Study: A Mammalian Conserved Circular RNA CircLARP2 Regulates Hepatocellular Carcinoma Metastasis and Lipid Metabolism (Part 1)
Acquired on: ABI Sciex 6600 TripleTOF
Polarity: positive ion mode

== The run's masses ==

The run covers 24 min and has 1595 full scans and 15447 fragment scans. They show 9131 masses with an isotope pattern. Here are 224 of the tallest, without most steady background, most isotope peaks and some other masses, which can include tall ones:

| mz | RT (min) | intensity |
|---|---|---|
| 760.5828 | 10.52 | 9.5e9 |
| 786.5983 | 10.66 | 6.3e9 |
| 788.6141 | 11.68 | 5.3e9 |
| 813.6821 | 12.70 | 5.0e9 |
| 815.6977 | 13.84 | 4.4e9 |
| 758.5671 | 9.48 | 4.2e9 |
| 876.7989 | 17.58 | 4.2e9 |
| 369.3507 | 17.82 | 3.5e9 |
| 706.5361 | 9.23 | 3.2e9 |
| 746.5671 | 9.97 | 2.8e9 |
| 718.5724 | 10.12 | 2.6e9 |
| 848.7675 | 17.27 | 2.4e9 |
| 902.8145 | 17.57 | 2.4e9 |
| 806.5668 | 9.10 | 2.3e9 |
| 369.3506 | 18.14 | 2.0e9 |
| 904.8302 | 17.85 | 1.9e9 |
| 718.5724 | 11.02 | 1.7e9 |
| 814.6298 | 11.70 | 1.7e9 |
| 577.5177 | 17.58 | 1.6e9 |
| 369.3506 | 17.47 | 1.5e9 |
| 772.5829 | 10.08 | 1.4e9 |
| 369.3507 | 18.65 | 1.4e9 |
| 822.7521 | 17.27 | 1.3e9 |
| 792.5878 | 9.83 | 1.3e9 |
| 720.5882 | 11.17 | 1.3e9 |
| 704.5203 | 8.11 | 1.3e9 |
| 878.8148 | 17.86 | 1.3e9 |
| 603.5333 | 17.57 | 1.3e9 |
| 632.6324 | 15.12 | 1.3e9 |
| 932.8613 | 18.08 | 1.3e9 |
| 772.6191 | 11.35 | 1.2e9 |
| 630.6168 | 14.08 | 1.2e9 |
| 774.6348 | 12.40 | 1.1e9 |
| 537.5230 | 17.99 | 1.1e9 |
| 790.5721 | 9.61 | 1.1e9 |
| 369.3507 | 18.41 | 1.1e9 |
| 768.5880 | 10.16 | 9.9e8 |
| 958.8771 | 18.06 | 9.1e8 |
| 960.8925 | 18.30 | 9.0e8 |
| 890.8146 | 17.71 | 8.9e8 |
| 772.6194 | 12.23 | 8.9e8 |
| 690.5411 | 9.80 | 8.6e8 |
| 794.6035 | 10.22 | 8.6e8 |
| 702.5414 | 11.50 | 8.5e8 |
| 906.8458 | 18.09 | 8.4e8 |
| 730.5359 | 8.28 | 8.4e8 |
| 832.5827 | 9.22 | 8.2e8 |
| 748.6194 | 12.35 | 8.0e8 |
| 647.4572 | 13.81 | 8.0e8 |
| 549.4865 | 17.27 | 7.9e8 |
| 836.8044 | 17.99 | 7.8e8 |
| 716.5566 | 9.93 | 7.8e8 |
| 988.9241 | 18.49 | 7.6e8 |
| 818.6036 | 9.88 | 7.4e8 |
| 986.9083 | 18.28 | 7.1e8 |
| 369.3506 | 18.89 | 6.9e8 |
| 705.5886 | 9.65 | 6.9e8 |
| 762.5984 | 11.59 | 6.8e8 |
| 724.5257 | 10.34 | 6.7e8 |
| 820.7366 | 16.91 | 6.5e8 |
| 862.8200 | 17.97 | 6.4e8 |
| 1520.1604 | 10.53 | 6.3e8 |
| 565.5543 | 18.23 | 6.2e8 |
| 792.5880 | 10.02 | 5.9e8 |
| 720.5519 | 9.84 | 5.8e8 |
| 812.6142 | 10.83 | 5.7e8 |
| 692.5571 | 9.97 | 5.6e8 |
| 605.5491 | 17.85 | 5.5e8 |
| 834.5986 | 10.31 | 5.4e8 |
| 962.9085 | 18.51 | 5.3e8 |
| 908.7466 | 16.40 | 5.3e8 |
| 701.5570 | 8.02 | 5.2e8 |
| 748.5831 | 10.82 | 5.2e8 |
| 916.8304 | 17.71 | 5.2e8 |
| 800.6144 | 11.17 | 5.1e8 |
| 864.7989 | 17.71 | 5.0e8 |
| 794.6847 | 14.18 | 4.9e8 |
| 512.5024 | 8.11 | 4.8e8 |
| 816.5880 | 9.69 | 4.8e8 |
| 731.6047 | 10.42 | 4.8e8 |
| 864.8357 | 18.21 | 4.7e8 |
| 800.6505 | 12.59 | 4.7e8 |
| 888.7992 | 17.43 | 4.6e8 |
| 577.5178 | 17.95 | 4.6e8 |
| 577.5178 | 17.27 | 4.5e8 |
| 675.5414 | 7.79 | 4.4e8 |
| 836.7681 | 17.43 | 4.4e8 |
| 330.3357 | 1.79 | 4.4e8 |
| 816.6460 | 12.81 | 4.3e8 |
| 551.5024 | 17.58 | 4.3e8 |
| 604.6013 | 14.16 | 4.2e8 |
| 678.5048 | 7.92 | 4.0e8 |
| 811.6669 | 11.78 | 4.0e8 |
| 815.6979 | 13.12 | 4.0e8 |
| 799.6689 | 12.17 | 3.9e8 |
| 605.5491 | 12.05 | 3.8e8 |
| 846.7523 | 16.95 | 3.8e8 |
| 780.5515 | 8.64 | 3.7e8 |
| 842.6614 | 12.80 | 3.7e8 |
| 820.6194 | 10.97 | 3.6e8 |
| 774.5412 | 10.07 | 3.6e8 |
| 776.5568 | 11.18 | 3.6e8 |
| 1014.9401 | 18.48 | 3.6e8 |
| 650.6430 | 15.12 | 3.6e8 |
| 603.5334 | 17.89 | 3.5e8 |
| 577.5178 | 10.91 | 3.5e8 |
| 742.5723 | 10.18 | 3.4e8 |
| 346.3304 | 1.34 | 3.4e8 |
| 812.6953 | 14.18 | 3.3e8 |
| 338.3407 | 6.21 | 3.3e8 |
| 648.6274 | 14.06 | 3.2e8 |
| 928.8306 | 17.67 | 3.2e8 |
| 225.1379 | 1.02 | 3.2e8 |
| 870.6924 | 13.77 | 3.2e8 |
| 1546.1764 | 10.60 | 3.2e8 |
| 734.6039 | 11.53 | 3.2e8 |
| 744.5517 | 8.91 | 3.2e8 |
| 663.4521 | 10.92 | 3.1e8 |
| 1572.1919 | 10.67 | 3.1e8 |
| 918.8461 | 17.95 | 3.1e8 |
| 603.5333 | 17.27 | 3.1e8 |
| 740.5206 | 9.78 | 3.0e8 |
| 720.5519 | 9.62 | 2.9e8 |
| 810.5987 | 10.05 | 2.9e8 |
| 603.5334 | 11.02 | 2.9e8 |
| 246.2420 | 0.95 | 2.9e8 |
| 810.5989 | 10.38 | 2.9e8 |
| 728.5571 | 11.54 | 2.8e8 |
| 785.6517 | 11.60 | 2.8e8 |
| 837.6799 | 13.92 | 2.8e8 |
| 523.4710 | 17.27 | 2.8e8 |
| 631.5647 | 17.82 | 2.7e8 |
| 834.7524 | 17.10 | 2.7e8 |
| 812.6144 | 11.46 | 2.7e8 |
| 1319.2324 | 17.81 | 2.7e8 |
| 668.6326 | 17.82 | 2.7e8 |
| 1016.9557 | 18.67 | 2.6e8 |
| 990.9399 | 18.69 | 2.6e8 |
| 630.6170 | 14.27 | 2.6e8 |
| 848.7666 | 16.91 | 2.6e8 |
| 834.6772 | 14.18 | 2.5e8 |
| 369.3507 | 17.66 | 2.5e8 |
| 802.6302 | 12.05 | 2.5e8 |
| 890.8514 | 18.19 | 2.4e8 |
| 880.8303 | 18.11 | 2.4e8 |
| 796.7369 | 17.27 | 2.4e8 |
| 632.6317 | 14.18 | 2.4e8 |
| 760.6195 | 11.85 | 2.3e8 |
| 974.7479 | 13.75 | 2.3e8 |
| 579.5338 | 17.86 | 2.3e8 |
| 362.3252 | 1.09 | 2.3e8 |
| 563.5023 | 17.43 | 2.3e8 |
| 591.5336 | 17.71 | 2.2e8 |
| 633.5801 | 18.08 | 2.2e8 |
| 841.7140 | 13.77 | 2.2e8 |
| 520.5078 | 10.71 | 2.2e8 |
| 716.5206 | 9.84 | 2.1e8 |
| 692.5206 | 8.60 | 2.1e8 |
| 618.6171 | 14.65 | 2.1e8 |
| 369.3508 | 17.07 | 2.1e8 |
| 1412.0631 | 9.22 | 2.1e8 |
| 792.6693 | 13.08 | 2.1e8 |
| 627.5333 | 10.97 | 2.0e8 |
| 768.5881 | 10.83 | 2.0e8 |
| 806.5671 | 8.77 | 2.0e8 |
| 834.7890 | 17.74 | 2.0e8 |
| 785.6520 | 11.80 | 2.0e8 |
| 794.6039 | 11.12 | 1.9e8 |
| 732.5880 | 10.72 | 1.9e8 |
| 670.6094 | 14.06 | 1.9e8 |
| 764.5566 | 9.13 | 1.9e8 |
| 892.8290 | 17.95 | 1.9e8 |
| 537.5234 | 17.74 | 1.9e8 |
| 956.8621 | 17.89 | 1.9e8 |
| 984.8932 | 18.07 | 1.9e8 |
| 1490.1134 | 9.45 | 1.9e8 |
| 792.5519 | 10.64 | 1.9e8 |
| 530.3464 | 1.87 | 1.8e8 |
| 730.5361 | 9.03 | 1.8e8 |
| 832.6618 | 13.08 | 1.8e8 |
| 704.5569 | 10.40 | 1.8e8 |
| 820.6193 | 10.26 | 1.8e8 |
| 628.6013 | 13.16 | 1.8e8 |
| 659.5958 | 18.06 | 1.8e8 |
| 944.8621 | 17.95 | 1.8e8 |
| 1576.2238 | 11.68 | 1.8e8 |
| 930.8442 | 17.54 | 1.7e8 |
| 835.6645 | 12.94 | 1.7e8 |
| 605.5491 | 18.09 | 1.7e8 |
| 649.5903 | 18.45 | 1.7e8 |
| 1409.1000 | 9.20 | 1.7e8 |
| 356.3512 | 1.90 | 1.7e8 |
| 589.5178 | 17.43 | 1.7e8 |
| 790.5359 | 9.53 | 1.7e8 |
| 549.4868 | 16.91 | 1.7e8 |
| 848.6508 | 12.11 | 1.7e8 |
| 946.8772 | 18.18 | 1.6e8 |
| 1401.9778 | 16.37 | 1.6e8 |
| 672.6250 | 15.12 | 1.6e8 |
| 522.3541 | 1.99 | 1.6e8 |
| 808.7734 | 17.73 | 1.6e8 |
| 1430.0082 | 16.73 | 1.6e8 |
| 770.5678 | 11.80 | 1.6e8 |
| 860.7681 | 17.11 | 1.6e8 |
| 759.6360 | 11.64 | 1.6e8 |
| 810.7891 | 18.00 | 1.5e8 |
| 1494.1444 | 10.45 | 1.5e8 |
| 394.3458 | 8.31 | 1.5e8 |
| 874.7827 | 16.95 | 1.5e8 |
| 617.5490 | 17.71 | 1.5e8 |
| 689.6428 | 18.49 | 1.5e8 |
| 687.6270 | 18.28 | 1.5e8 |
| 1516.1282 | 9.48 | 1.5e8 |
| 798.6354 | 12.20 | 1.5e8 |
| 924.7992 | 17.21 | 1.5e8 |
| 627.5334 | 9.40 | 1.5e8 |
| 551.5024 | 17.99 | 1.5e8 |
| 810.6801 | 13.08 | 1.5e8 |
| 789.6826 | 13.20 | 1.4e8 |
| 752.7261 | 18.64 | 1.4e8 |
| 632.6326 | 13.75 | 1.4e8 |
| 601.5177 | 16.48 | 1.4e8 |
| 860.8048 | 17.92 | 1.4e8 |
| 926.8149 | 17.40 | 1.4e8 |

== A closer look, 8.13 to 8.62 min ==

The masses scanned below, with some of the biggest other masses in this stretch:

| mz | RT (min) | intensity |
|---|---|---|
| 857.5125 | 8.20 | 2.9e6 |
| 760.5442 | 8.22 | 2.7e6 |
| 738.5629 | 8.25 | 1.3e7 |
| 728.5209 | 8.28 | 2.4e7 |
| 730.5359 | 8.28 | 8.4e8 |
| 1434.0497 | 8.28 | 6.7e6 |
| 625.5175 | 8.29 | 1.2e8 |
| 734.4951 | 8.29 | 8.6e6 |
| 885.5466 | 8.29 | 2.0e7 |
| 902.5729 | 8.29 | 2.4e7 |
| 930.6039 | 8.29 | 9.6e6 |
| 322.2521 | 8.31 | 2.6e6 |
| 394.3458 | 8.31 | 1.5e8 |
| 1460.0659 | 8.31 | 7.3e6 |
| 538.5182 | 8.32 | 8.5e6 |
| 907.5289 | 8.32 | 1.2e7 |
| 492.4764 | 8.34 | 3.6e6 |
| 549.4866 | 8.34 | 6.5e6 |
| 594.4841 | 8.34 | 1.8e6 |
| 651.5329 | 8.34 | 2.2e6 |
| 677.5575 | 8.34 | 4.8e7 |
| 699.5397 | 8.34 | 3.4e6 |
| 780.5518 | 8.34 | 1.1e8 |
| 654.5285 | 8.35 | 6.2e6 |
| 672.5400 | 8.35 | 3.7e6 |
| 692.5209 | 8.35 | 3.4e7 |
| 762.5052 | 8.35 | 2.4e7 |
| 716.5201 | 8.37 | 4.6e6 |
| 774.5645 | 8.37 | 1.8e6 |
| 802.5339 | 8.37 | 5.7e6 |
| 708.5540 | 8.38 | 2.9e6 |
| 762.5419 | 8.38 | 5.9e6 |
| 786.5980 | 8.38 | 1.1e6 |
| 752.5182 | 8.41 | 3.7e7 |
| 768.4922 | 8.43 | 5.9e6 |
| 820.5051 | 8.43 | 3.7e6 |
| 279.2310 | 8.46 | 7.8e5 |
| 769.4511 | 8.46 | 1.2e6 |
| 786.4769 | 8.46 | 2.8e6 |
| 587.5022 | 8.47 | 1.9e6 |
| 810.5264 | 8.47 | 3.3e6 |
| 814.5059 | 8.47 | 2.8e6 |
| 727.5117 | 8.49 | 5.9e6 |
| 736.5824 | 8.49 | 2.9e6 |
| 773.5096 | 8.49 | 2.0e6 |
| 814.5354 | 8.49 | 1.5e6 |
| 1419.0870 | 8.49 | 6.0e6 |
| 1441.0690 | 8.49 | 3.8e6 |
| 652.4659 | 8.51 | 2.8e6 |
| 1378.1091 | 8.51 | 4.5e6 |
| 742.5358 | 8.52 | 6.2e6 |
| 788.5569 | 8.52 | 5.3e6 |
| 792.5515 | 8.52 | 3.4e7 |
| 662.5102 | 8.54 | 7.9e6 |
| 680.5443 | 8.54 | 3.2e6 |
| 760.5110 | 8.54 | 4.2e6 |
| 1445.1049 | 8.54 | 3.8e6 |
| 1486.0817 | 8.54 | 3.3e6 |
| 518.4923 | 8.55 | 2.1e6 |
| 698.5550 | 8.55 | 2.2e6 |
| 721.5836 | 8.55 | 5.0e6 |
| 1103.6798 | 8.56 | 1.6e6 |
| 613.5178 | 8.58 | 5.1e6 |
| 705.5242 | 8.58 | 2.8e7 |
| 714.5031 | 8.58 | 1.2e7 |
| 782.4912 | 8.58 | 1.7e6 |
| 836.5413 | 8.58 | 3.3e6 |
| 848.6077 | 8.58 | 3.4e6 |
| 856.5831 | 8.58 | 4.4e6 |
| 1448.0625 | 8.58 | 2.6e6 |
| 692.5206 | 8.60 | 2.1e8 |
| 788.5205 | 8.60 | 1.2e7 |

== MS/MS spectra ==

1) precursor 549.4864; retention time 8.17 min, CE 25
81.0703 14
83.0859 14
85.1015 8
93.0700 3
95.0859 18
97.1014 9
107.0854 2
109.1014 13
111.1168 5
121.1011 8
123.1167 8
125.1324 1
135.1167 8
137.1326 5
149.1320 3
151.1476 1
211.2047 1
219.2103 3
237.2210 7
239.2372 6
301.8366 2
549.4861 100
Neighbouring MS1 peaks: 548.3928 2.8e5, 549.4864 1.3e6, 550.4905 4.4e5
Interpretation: The ion is C35H65O4+. Likely class: Glycerolipids.

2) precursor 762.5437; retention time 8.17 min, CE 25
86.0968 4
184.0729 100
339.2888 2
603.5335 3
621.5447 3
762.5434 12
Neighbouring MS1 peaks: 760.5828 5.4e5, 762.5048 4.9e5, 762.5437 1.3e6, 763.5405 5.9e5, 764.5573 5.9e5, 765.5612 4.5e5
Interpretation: Level 3: PC O-36:7 | C44H76NO7P | [M+H]+. Sum composition; the individual chains are not resolved.

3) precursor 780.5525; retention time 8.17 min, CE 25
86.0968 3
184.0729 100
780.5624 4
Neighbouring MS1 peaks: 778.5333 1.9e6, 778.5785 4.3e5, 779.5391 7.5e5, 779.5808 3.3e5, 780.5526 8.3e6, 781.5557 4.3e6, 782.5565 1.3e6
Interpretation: Ion C44H79NO8P+, likely [M+H]+ of C44H78NO8P; structure open. Likely class: Glycerophospholipids.

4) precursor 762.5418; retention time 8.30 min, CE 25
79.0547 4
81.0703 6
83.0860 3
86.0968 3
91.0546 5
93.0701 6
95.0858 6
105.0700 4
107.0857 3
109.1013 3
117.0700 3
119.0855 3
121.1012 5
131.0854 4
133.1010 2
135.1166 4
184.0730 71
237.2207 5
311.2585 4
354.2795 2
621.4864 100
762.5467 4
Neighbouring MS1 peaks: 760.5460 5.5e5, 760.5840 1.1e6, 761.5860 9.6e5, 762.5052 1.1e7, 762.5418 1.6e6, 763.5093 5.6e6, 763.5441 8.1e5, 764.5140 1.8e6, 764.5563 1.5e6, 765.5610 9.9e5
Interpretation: Tentative composition C44H77NO7P+. Another ion of the same compound would help confirm this. The spectrum may be mixed.

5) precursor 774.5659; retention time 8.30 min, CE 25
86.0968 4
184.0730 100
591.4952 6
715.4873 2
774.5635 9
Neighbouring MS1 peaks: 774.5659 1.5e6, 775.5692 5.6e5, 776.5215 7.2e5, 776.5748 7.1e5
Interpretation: Tentative composition C42H81NO9P+. A better scan would help confirm this.

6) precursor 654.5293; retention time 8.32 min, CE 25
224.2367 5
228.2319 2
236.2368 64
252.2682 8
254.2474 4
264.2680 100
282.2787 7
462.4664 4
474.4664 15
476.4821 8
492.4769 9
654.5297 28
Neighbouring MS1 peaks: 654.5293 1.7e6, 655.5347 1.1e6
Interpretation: The ion is C38H72NO7+.

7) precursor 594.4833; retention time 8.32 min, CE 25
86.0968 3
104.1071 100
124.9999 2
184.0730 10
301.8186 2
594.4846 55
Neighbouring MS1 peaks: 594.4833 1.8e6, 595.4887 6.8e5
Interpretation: Tentatively the lipid LPC O-24:0 (C32H68NO6P, [M+H]+).

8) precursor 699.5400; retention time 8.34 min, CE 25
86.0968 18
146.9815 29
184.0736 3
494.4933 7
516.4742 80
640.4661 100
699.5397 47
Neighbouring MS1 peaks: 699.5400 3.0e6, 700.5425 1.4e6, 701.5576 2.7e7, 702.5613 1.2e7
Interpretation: Ion C37H77N2NaO6P+, likely [M+Na]+ of C37H77N2O6P; structure open.

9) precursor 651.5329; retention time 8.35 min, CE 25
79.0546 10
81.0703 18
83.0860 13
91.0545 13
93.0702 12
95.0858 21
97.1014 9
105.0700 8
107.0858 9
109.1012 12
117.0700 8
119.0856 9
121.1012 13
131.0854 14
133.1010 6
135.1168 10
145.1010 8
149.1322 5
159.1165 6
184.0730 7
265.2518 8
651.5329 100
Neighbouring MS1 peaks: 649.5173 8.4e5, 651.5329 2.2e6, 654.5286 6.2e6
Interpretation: Small ions: 131.0854 C10H11+, 95.0858 C7H11+, 91.0545 C7H7+, 83.0860 C6H11+, 81.0703 C6H9+. Candidate ion formulas, none certain: C43H71O4+ 0.85; C35H75N2O6S+ 0.10. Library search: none.

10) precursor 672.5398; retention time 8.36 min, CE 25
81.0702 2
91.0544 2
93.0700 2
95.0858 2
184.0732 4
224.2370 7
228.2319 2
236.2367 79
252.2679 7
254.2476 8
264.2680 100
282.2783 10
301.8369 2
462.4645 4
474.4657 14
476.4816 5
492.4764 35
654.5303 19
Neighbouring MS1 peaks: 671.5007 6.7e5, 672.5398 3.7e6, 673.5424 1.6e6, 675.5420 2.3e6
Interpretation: [M+H]+ of HexCer 32:1;O2, C38H73NO8 (rule-based lipid annotation). Only the total of carbons and double bonds is known.

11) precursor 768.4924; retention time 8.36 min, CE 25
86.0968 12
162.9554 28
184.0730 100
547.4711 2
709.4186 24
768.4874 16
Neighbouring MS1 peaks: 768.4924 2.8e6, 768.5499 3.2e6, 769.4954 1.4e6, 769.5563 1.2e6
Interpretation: Ion C40H76KNO8P+, likely [M+K]+ of C40H76NO8P; structure open. Likely class: Glycerophospholipids. Another ion of the same compound would help confirm this. The spectrum may be mixed.

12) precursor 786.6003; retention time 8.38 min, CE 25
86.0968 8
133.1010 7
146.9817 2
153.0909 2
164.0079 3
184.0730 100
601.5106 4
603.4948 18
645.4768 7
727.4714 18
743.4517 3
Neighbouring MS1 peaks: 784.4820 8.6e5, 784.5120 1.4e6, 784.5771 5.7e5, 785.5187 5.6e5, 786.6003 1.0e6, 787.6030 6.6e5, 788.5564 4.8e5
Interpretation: The ion is C44H85NO8P+. Likely class: Glycerophospholipids. A better scan would help confirm this.

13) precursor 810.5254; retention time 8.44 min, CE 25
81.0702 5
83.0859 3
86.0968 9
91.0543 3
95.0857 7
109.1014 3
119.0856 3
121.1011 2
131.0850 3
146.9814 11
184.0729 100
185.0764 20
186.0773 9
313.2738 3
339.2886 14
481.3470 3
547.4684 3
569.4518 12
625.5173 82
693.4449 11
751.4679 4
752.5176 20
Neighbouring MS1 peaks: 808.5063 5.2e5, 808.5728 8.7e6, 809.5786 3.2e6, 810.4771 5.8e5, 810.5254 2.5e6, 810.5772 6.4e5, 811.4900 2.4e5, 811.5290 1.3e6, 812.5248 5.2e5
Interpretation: Ion C44H77NO10P+, likely [M+H]+ of C44H76NO10P; structure open.

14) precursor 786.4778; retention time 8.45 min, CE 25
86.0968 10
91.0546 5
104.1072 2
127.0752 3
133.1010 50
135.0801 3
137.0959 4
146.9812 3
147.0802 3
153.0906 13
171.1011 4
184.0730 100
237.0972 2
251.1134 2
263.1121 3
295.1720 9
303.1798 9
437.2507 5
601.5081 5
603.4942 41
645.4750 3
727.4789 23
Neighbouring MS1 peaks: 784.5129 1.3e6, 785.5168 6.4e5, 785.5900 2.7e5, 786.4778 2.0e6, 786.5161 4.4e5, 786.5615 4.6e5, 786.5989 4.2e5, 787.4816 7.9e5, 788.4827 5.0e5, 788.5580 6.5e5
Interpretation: Small ions: 133.1010 C10H13+, 91.0546 C7H7+, 86.0968 C5H12N+. No formula scored well. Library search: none.

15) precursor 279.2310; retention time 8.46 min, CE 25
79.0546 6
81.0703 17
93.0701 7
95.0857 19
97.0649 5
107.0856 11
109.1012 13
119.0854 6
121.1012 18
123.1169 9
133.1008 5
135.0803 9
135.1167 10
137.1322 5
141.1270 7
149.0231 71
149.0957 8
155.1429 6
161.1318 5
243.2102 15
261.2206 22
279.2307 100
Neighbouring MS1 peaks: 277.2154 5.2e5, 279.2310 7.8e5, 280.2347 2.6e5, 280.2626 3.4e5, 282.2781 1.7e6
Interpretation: Precursor loses H2O to 261.2206, 2 H2O to 243.2102. The ion is C18H31O2+. Likely class: Fatty Acyls.

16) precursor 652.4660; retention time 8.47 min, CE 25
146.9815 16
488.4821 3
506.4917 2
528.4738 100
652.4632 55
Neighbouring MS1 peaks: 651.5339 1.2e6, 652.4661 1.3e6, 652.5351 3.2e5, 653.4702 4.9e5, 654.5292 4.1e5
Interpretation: Candidate ion formulas, none certain: C35H68NNaO6P+ 0.08. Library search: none.

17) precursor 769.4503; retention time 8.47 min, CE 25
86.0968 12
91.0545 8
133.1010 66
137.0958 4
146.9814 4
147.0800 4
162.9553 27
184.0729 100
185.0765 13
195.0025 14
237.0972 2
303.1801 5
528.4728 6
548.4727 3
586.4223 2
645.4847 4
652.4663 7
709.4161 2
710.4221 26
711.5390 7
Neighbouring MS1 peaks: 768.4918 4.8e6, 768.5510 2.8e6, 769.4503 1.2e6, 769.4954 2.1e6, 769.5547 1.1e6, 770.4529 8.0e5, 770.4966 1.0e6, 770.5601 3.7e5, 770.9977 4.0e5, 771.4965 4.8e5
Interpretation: Small ions: 133.1010 C10H13+, 91.0545 C7H7+, 86.0968 C5H12N+. No formula scored well. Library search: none. The spectrum may be mixed.

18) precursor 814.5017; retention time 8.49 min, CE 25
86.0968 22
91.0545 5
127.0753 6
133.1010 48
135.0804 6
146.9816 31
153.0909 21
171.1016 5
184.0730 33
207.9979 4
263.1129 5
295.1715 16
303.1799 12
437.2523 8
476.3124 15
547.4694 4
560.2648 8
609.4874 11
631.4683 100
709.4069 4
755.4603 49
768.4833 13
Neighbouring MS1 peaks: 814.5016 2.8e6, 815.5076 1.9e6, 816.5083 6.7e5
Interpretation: Small ions: 135.0804 C9H11O+, 133.1010 C10H13+, 127.0753 C7H11O2+, 91.0545 C7H7+, 86.0968 C5H12N+. No formula scored well. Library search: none.

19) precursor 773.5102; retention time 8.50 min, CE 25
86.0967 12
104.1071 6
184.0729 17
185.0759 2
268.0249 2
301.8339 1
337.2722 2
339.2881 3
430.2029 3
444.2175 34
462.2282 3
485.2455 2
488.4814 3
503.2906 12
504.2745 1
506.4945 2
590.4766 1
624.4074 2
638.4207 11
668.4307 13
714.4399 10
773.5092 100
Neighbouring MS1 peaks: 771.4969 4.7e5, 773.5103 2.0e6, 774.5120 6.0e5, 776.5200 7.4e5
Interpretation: Precursor loses C3H9N to 714.4399. Small ions: 104.1071 C5H14NO+, 86.0967 C5H12N+. No formula scored well. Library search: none.

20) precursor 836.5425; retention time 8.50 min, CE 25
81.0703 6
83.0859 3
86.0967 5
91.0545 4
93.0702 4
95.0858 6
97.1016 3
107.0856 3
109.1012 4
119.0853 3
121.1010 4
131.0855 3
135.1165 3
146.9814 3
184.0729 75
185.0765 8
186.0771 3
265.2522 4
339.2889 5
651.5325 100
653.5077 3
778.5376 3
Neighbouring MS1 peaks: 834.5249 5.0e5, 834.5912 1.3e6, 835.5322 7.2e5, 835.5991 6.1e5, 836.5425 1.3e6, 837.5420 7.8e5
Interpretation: The ion is C46H79NO10P+.

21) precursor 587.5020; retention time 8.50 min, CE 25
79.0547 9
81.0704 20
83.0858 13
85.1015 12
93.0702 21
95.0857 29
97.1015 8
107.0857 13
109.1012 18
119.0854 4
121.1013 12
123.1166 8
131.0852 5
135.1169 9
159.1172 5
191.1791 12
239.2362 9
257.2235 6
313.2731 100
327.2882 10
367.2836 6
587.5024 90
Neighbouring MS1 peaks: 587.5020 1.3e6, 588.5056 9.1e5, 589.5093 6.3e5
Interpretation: Tentative composition C38H67O4+.

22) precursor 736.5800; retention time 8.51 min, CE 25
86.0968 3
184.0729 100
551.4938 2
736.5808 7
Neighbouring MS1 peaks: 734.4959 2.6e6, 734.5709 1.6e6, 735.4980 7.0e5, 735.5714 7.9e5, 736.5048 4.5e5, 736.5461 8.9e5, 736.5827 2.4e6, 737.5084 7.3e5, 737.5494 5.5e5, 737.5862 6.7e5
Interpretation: Tentatively the lipid PC O-32:0;O (C40H82NO8P, [M+H]+).

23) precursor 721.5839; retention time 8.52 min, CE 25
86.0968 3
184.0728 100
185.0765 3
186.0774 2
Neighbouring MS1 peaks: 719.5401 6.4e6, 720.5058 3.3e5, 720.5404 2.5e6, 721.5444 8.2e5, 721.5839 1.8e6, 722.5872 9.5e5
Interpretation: Ion C39H82N2O7P+, likely [M+H]+ of C39H81N2O7P; structure open.

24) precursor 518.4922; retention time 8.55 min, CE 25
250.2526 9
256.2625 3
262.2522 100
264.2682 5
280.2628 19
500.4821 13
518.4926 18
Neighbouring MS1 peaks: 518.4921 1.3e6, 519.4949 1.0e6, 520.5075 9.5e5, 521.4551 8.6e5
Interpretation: Precursor loses H2O to 500.4821. Tentatively the lipid Cer 34:2;O2 (C34H65NO3, [M+H-H2O]+).

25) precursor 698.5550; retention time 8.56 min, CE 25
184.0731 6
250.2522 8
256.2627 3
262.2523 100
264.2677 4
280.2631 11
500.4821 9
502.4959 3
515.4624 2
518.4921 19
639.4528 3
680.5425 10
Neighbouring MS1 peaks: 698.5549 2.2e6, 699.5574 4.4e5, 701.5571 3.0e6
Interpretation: Precursor loses C6H12O6 to 518.4921. Tentatively the lipid HexCer 34:2;O2 (C40H75NO8, [M+H]+).

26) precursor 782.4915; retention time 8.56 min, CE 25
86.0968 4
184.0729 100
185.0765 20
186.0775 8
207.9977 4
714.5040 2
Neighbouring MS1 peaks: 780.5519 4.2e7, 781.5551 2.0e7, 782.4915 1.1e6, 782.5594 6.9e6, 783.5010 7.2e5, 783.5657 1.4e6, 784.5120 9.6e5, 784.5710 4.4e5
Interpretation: Tentative composition C40H74NNaO10P+. Another ion of the same compound would help confirm this. The spectrum may be mixed.

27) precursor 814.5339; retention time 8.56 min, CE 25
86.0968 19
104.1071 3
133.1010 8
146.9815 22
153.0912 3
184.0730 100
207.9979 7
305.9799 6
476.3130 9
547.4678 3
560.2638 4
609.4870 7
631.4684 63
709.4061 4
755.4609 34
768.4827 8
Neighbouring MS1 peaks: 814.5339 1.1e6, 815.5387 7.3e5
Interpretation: Precursor loses C3H9N to 755.4609. Tentative composition C45H78NNaO8P+. Likely class: Glycerophospholipids.

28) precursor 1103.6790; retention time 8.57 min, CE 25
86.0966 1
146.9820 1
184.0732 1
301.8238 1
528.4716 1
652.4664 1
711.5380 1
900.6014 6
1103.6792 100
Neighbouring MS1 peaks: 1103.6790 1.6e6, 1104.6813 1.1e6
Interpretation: Precursor loses C8H13NO5 to 900.6014. Small ions: 86.0966 C5H12N+. No formula scored well. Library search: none.

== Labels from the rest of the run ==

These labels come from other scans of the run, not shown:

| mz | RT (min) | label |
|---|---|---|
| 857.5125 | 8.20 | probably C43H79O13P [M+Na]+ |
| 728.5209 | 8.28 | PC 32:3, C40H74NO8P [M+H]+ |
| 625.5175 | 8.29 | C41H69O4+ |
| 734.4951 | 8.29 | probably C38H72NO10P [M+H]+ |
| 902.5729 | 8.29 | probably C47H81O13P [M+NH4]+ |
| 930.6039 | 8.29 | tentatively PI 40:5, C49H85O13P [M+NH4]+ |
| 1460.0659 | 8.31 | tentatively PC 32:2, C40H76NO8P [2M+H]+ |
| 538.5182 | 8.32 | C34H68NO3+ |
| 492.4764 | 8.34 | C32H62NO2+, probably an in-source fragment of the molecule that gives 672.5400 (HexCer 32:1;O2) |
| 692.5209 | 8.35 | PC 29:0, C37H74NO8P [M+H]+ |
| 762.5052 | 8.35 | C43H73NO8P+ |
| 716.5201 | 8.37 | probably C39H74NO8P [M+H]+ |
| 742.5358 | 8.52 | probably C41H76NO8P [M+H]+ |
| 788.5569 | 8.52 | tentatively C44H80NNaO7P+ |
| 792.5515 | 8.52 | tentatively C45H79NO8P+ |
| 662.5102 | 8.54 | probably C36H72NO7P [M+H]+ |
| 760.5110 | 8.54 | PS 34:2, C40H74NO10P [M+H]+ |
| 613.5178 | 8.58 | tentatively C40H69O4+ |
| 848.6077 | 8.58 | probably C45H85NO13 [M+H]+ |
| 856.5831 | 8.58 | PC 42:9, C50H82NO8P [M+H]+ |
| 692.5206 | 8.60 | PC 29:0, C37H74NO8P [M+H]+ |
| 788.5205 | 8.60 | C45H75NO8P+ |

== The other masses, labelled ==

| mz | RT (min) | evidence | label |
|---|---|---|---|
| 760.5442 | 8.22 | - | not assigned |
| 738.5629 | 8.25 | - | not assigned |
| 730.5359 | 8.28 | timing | probably [M+H]+ of the molecule that gives 1460.0659 (tentatively PC 32:2) |
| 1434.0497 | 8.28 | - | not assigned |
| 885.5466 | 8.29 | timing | probably [M+H]+ of the molecule that gives 902.5729 (C47H81O13P) |
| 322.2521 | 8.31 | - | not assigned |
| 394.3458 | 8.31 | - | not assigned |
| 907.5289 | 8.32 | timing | probably [M+Na]+ of the molecule that gives 902.5729 (C47H81O13P) |
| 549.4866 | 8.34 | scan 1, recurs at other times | C35H65O4+ (perhaps background, or a peak's tail) |
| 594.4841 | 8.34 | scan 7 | tentatively LPC O-24:0, C32H68NO6P [M+H]+ |
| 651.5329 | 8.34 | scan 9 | not assigned |
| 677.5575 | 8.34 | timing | probably [M+H]+ of the molecule that gives 699.5397 (C37H77N2O6P) |
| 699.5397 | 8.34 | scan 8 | probably C37H77N2O6P [M+Na]+ |
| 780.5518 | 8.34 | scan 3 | probably C44H78NO8P [M+H]+ |
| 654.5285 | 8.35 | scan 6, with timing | probably [M+H-H2O]+ of the molecule that gives 672.5400 (HexCer 32:1;O2) |
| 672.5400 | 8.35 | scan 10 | HexCer 32:1;O2, C38H73NO8 [M+H]+ |
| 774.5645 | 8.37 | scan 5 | tentatively C42H81NO9P+ |
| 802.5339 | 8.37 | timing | probably [M+Na]+ of the molecule that gives 780.5518 (C44H78NO8P) |
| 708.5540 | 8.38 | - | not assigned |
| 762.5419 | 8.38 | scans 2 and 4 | PC O-36:7, C44H76NO7P [M+H]+ |
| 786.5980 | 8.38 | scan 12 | probably C44H85NO8P+ |
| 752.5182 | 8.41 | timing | probably [M+Na]+ of the molecule that gives 768.4922 (C40H76NO8P) |
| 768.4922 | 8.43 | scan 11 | probably C40H76NO8P [M+K]+ (the spectrum may be mixed) |
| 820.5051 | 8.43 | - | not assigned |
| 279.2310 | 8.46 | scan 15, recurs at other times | C18H31O2+ (perhaps background, or a peak's tail) |
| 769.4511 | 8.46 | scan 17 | not assigned |
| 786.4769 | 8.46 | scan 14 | not assigned |
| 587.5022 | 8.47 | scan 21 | tentatively C38H67O4+ |
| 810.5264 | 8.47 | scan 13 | probably C44H76NO10P [M+H]+ |
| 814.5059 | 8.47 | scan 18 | not assigned |
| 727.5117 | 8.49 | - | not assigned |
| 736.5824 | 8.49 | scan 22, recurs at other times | tentatively PC O-32:0;O, C40H82NO8P [M+H]+ (perhaps background, or a peak's tail) |
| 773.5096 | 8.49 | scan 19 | not assigned |
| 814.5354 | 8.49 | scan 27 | tentatively C45H78NNaO8P+ |
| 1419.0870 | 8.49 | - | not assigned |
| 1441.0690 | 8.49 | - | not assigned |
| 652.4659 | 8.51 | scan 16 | not assigned |
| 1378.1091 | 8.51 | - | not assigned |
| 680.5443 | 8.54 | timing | probably [M+H-H2O]+ of the molecule that gives 698.5550 (tentatively HexCer 34:2;O2) |
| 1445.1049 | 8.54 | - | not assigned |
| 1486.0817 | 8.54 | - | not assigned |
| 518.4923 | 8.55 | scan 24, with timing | tentatively Cer 34:2;O2, C34H65NO3 [M+H-H2O]+, though it may just be an in-source fragment of the molecule that gives 698.5550 (tentatively HexCer 34:2;O2) |
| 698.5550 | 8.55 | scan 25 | tentatively HexCer 34:2;O2, C40H75NO8 [M+H]+ |
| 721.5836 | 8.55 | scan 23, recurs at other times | probably C39H81N2O7P [M+H]+ (perhaps background, or a peak's tail) |
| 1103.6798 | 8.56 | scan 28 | not assigned |
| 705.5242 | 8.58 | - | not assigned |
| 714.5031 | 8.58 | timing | probably [M+Na]+ of the molecule that gives 692.5206 (PC 29:0) |
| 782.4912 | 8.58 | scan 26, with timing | probably [M+Na]+ of the molecule that gives 760.5110 (PS 34:2) |
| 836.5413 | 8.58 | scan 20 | probably C46H79NO10P+ |
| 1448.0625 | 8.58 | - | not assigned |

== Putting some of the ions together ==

- At 8.29 min, 3 masses probably come from one molecule, C47H81O13P: 902.5729 [M+NH4]+, 885.5466 [M+H]+ and 907.5289 [M+Na]+.
- At 8.31 min, 2 masses probably come from one molecule, tentatively PC 32:2 (C40H76NO8P): 1460.0659 [2M+H]+ and 730.5359 [M+H]+.
- At 8.34 min, 2 masses probably come from one molecule, C44H78NO8P: 780.5518 [M+H]+ and 802.5339 [M+Na]+.
- At 8.34 min, 2 masses probably come from one molecule, C37H77N2O6P: 699.5397 [M+Na]+ and 677.5575 [M+H]+.
- At 8.35 min, 3 masses probably come from one molecule, HexCer 32:1;O2 (C38H73NO8): 672.5400 [M+H]+, 654.5285 [M+H-H2O]+ and 492.4764 fragment.
- At 8.43 min, 2 masses probably come from one molecule, C40H76NO8P: 768.4922 [M+K]+ and 752.5182 [M+Na]+.
- At 8.54 min, 2 masses probably come from one molecule, PS 34:2 (C40H74NO10P): 760.5110 [M+H]+ and 782.4912 [M+Na]+.
- At 8.55 min, 2 masses probably come from one molecule, tentatively HexCer 34:2;O2 (C40H75NO8): 698.5550 [M+H]+ and 680.5443 [M+H-H2O]+.
- At 8.60 min, 2 masses probably come from one molecule, PC 29:0 (C37H74NO8P): 692.5206 [M+H]+ and 714.5031 [M+Na]+.